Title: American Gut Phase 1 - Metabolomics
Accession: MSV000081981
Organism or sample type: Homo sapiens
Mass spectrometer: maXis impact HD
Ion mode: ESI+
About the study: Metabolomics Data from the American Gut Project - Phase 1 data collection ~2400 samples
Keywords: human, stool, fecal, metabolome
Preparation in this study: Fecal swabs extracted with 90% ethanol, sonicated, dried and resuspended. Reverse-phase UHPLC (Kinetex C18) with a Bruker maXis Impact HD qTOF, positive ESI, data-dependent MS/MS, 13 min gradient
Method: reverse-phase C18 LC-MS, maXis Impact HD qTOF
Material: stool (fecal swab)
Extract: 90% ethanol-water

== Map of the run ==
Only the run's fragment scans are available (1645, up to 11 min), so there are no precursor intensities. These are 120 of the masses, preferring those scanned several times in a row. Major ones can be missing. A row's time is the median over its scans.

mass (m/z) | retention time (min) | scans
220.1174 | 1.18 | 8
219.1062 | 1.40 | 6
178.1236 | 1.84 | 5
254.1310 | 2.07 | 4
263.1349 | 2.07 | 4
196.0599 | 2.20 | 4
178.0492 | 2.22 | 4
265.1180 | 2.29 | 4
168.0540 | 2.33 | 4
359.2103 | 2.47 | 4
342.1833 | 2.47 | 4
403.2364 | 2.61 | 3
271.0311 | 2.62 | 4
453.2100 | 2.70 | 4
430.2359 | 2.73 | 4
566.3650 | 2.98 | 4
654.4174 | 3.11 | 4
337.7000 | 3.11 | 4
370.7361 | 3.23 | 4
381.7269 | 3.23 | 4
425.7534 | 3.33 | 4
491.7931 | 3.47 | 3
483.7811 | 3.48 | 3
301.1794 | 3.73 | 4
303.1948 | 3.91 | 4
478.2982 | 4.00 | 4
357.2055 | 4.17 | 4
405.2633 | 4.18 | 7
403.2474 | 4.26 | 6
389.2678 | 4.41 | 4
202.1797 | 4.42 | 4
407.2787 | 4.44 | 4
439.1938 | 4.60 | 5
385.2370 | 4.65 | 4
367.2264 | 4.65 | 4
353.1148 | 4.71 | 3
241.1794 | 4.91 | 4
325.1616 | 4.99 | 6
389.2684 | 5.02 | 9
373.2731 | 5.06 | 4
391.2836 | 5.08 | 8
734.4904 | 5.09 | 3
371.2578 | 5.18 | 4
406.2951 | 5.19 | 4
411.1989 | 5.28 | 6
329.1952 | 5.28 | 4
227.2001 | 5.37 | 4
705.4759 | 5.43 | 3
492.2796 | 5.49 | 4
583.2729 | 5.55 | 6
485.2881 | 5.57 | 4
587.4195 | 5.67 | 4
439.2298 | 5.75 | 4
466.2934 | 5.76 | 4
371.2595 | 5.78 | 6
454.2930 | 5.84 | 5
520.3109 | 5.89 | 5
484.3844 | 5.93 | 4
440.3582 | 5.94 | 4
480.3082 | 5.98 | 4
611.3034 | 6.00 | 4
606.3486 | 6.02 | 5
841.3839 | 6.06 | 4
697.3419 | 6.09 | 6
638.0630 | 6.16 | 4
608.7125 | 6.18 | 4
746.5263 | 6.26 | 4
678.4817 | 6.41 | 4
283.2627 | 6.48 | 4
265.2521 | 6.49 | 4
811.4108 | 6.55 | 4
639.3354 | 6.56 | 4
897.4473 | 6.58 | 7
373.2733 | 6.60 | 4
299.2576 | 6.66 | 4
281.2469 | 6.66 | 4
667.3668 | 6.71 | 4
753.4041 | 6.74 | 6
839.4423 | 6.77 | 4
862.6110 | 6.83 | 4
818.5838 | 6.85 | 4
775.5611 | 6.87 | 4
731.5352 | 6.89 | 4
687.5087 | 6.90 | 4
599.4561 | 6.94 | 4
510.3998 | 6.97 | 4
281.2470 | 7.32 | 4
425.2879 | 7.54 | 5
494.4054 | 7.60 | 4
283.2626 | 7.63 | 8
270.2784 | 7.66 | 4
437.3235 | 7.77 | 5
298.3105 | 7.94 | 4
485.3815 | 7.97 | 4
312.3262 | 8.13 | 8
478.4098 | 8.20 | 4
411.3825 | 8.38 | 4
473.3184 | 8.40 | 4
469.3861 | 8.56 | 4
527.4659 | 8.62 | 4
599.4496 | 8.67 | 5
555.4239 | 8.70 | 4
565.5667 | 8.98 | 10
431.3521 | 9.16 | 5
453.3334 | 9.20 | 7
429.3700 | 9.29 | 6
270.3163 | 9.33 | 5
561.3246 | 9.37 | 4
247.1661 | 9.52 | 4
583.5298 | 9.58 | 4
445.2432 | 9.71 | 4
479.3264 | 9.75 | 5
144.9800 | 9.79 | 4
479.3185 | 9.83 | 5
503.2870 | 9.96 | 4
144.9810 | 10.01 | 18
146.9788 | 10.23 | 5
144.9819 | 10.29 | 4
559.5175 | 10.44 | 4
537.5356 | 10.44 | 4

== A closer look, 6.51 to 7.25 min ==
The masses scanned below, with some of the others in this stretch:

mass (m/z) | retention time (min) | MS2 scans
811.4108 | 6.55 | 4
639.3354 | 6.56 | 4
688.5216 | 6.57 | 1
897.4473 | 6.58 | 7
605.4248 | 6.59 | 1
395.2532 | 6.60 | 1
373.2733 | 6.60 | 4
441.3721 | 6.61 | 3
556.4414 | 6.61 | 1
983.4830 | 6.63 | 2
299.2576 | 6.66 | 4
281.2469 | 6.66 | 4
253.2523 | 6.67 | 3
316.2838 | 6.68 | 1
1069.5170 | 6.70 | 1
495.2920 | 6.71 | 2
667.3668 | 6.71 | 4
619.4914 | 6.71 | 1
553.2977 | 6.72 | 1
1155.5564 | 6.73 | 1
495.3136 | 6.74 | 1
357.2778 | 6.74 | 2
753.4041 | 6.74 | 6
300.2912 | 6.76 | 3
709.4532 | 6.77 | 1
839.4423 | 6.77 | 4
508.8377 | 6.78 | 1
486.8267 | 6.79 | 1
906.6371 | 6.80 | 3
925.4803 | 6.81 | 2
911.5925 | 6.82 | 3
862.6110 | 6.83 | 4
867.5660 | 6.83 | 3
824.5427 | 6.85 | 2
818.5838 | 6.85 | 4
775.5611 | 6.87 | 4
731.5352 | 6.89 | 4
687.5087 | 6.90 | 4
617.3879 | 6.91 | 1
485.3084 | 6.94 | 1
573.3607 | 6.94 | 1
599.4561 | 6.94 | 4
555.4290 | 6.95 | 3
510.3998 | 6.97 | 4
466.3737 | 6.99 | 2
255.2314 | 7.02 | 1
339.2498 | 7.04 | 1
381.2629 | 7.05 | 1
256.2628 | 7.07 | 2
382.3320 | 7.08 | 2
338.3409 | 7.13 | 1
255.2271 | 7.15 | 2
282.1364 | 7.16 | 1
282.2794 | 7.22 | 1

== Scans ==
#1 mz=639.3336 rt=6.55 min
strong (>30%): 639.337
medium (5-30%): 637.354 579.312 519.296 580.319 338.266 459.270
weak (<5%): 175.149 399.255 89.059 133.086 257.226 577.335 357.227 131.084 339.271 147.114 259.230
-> Mass differences fit C2H4O2 to 579.312, C6H12O6 to 459.270. No formula scored well. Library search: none.

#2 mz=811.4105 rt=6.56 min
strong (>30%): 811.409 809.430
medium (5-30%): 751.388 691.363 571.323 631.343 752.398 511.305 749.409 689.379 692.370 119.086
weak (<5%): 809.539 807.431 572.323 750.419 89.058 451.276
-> Mass differences fit C2H4O2 to 751.388. Tentative composition C41H63O16+. This scan alone may not settle the call.

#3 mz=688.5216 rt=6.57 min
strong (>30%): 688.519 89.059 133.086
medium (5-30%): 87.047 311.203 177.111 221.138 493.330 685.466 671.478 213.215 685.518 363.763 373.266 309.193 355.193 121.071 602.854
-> Ion formula C34H74NO12+; adduct and structure open. This scan alone may not settle the call.

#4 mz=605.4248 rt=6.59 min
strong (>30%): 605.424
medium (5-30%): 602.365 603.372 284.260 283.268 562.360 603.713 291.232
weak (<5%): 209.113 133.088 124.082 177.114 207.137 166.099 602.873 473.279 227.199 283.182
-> Tentative composition C32H61O10+. This scan alone may not settle the call.

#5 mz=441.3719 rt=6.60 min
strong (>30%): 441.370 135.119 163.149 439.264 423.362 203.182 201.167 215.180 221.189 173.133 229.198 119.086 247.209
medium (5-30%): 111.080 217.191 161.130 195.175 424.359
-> Mass differences fit H2O to 423.362. Fragment formulas: 423.362 C30H47O+, 221.189 C15H25O+, 119.086 C9H11+, 111.080 C7H11O+. Ion formula C30H49O2+; adduct and structure open. Some main peaks are unassigned, so the spectrum may be mixed.

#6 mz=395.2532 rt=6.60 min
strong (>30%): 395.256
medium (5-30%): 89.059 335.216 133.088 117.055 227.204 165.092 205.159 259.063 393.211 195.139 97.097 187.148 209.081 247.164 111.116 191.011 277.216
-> Tentative composition C24H36NaO3+. Another ion of the same compound would help confirm this.

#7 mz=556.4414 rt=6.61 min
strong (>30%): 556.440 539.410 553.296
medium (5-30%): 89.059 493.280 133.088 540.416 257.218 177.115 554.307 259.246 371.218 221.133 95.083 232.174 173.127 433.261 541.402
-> Ion formula C28H62NO9+; adduct and structure open. This scan alone may not settle the call.

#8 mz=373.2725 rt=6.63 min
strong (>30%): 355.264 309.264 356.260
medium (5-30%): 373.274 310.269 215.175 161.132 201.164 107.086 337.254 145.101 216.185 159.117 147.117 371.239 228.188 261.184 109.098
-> Ion formula C24H37O3+; adduct and structure open. This scan alone may not settle the call.

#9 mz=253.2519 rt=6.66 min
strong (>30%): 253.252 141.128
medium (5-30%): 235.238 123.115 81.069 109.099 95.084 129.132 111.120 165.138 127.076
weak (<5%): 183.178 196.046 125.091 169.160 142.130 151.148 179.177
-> Tentative composition C17H33O+. This scan alone may not settle the call. (p = 0.86).
Structure candidates for C17H32O [M+H]+, most likely first:
heptadec-12-en-2-one, CCCCC=CCCCCCCCCCC(C)=O (11%)
heptadec-16-en-7-one, C=CCCCCCCCCC(=O)CCCCCC (7%)
heptadec-16-en-2-one, C=CCCCCCCCCCCCCCC(C)=O (6%)
none of these (76%)

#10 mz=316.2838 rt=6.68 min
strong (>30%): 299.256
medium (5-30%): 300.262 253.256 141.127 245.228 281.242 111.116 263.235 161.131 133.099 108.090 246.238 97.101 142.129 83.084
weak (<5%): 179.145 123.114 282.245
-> Mass differences fit NH3 to 299.256. Tentative composition C18H38NO3+. Another ion of the same compound would help confirm this. (p = 0.88)

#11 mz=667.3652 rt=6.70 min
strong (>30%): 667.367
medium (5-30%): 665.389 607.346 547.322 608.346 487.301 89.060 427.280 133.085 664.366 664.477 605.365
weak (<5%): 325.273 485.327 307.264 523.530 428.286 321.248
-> Mass differences fit C6H12O6 to 487.301. Fragments with one fitting formula: 89.060 C4H9O2+. No formula scored well. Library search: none.

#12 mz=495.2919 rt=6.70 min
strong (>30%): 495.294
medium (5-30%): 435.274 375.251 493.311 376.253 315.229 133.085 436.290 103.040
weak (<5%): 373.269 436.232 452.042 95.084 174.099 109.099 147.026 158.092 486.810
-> Mass differences fit C6H12O6 to 315.229. Fragments with one fitting formula: 158.092 C6H12N3O2+, 133.085 C6H13O3+. No formula scored well. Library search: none.

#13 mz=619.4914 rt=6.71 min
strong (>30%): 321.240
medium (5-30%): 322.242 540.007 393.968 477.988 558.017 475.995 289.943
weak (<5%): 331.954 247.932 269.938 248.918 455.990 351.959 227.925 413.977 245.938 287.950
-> Ion formula C36H68NaO6+; adduct and structure open.

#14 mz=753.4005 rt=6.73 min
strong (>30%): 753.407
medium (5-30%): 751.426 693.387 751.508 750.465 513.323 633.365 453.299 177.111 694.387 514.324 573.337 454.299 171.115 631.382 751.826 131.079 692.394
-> Mass differences fit C6H12O6 to 573.337. No formula scored well. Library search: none.

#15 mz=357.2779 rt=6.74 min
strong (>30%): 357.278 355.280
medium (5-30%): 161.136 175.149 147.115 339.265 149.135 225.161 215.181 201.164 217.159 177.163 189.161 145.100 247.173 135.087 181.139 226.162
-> Fragments: 217.159 C15H21O+, 201.164 C15H21+, 177.163 C13H21+, 145.100 C11H13+. Tentative composition C24H37O2+.

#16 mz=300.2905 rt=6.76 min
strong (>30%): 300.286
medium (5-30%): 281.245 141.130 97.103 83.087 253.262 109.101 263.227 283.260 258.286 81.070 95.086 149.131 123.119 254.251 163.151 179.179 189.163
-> Fragments with one fitting formula: 81.070 C6H9+. No formula scored well. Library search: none.

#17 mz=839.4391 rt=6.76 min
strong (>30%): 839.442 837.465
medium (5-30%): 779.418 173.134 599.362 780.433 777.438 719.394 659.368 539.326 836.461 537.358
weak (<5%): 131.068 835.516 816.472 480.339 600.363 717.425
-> Mass differences fit C2H4O2 to 779.418. Tentative composition C41H68NaO16+. This scan alone may not settle the call.

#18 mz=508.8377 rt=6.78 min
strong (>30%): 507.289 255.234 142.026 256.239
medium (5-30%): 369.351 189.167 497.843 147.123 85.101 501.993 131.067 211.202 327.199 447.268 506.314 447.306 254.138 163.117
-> Fragments with one fitting formula: 147.123 C5H15N4O+, 85.101 C6H13+. No formula scored well. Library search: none.

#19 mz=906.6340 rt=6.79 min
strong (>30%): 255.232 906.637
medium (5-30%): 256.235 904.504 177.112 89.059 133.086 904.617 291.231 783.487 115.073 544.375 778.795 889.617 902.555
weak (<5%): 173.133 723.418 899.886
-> Likely CCCCCCCCCCCCCC(=O)OCCOCCOCCOCCOCCOCCOCCOCCOCCOCCOCCOCCOCCOCCOCCO or a close isomer (C44H88O17, [M+NH4]+). (p = 0.73) Likely class: Fatty Acyls. This scan alone may not settle the call.

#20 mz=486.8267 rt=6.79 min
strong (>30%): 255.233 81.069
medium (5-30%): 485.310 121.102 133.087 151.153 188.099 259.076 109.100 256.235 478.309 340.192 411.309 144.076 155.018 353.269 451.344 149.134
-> Fragments with one fitting formula: 144.076 C5H10N3O2+, 81.069 C6H9+. No formula scored well. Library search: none.

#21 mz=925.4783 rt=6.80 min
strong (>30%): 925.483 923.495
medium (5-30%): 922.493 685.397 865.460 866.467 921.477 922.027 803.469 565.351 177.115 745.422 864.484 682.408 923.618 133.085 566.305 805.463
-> No formula scored well. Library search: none.

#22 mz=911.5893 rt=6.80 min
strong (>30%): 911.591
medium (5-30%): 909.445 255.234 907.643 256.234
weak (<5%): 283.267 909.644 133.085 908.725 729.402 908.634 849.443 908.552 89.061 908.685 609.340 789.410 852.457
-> Elutes with scan 19, and together they fit one molecule, C44H88O17, as [M+NH4]+ there and [M+Na]+ here. So this ion is probably C44H88NaO17+.

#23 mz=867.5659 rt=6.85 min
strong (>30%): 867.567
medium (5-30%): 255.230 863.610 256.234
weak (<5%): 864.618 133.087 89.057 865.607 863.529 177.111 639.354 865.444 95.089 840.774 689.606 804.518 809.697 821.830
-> Tentative composition C42H84NaO16+. Another ion of the same compound would help confirm this.

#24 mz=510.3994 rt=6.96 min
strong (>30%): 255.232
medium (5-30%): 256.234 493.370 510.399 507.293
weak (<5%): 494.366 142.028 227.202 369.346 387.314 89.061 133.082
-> Fragments: 493.370 C26H53O8+, 255.232 C16H31O2+. [M+NH4]+ of C26H52O8; a weak lead is CCCCCCCCCCCCCC(=O)OCCOCCOCCOCCOCCOCCO or something close to it. (p = 0.59)

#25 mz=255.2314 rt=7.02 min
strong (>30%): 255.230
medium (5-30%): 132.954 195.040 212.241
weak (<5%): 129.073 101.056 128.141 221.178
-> Ion formula C16H31O2+; adduct and structure open. This scan alone may not settle the call.

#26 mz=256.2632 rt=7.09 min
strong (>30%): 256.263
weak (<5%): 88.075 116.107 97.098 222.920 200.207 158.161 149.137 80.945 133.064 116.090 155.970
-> Fragment formulas: 116.107 C6H14NO+, 88.075 C4H10NO+. Ion C16H34NO+, likely [M+H]+ of C16H33NO; structure open.

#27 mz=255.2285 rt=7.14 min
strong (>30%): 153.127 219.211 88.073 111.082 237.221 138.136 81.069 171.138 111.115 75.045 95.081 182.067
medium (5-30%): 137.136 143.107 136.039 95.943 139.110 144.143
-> No formula scored well. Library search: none.

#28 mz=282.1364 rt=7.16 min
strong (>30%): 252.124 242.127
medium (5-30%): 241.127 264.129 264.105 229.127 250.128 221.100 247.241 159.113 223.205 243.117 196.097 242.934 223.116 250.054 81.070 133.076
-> Mass differences fit CH2O to 252.124. Fragments with one fitting formula: 133.076 C8H9N2+, 81.070 C6H9+. No formula scored well. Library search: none.

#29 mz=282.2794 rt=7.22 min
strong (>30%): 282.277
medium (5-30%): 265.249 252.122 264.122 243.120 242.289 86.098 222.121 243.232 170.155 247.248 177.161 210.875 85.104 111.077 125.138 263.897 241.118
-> Ion formula C18H36NO+; adduct and structure open. This scan alone may not settle the call.

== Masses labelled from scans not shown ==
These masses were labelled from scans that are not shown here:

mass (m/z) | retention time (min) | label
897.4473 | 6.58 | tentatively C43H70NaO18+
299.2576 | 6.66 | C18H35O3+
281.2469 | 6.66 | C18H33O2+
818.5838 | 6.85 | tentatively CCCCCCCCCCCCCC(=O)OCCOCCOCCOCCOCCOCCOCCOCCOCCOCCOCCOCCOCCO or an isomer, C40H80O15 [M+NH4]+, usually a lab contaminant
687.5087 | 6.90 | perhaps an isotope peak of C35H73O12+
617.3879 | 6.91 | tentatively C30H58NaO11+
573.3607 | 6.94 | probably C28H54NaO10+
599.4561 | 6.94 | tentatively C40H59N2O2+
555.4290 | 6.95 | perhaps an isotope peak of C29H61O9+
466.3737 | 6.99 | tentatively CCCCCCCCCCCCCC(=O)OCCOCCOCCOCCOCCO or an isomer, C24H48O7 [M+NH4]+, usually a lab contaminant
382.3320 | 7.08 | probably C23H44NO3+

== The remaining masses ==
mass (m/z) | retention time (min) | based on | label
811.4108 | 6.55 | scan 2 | tentatively C41H63O16+
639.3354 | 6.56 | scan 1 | unknown
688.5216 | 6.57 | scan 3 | probably C34H74NO12+
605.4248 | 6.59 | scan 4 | tentatively C32H61O10+
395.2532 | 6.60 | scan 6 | tentatively C24H36NaO3+
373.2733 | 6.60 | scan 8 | probably C24H37O3+
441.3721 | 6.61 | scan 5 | probably C30H49O2+ (the spectrum may be mixed)
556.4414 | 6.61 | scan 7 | probably C28H62NO9+
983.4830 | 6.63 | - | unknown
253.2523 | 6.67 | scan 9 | tentatively C17H33O+
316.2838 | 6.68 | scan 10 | tentatively C18H38NO3+
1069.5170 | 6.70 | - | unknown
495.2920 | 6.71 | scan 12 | unknown
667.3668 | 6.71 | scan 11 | unknown
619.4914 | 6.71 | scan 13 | probably C36H68NaO6+
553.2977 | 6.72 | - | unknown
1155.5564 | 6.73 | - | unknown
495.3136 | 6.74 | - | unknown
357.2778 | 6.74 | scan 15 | tentatively C24H37O2+
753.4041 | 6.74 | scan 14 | unknown
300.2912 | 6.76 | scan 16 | unknown
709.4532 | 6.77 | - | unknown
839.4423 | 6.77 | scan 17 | tentatively C41H68NaO16+
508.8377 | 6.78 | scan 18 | unknown
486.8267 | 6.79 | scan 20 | unknown
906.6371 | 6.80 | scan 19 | likely CCCCCCCCCCCCCC(=O)OCCOCCOCCOCCOCCOCCOCCOCCOCCOCCOCCOCCOCCOCCOCCO or an isomer, C44H88O17 [M+NH4]+, usually a lab contaminant
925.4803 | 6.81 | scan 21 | unknown
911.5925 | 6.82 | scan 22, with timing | probably [M+Na]+ of the molecule that gives 906.6371 (C44H88O17), usually a lab contaminant
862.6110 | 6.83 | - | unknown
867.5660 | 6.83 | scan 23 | tentatively C42H84NaO16+
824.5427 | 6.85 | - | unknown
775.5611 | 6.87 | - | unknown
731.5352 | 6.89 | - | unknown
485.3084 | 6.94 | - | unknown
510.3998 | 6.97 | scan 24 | tentatively CCCCCCCCCCCCCC(=O)OCCOCCOCCOCCOCCOCCO or an isomer, C26H52O8 [M+NH4]+, usually a lab contaminant
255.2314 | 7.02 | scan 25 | probably C16H31O2+
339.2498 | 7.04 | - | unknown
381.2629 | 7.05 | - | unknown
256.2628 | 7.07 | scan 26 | probably C16H33NO [M+H]+
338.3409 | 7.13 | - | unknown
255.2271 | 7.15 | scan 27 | unknown
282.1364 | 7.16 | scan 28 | unknown
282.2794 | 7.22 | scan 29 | probably C18H36NO+

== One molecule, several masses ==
- At 6.80 min, 2 masses probably come from one molecule, likely CCCCCCCCCCCCCC(=O)OCCOCCOCCOCCOCCOCCOCCOCCOCCOCCOCCOCCOCCOCCOCCO or an isomer (C44H88O17), usually a lab contaminant: 906.6371 [M+NH4]+ and 911.5925 [M+Na]+.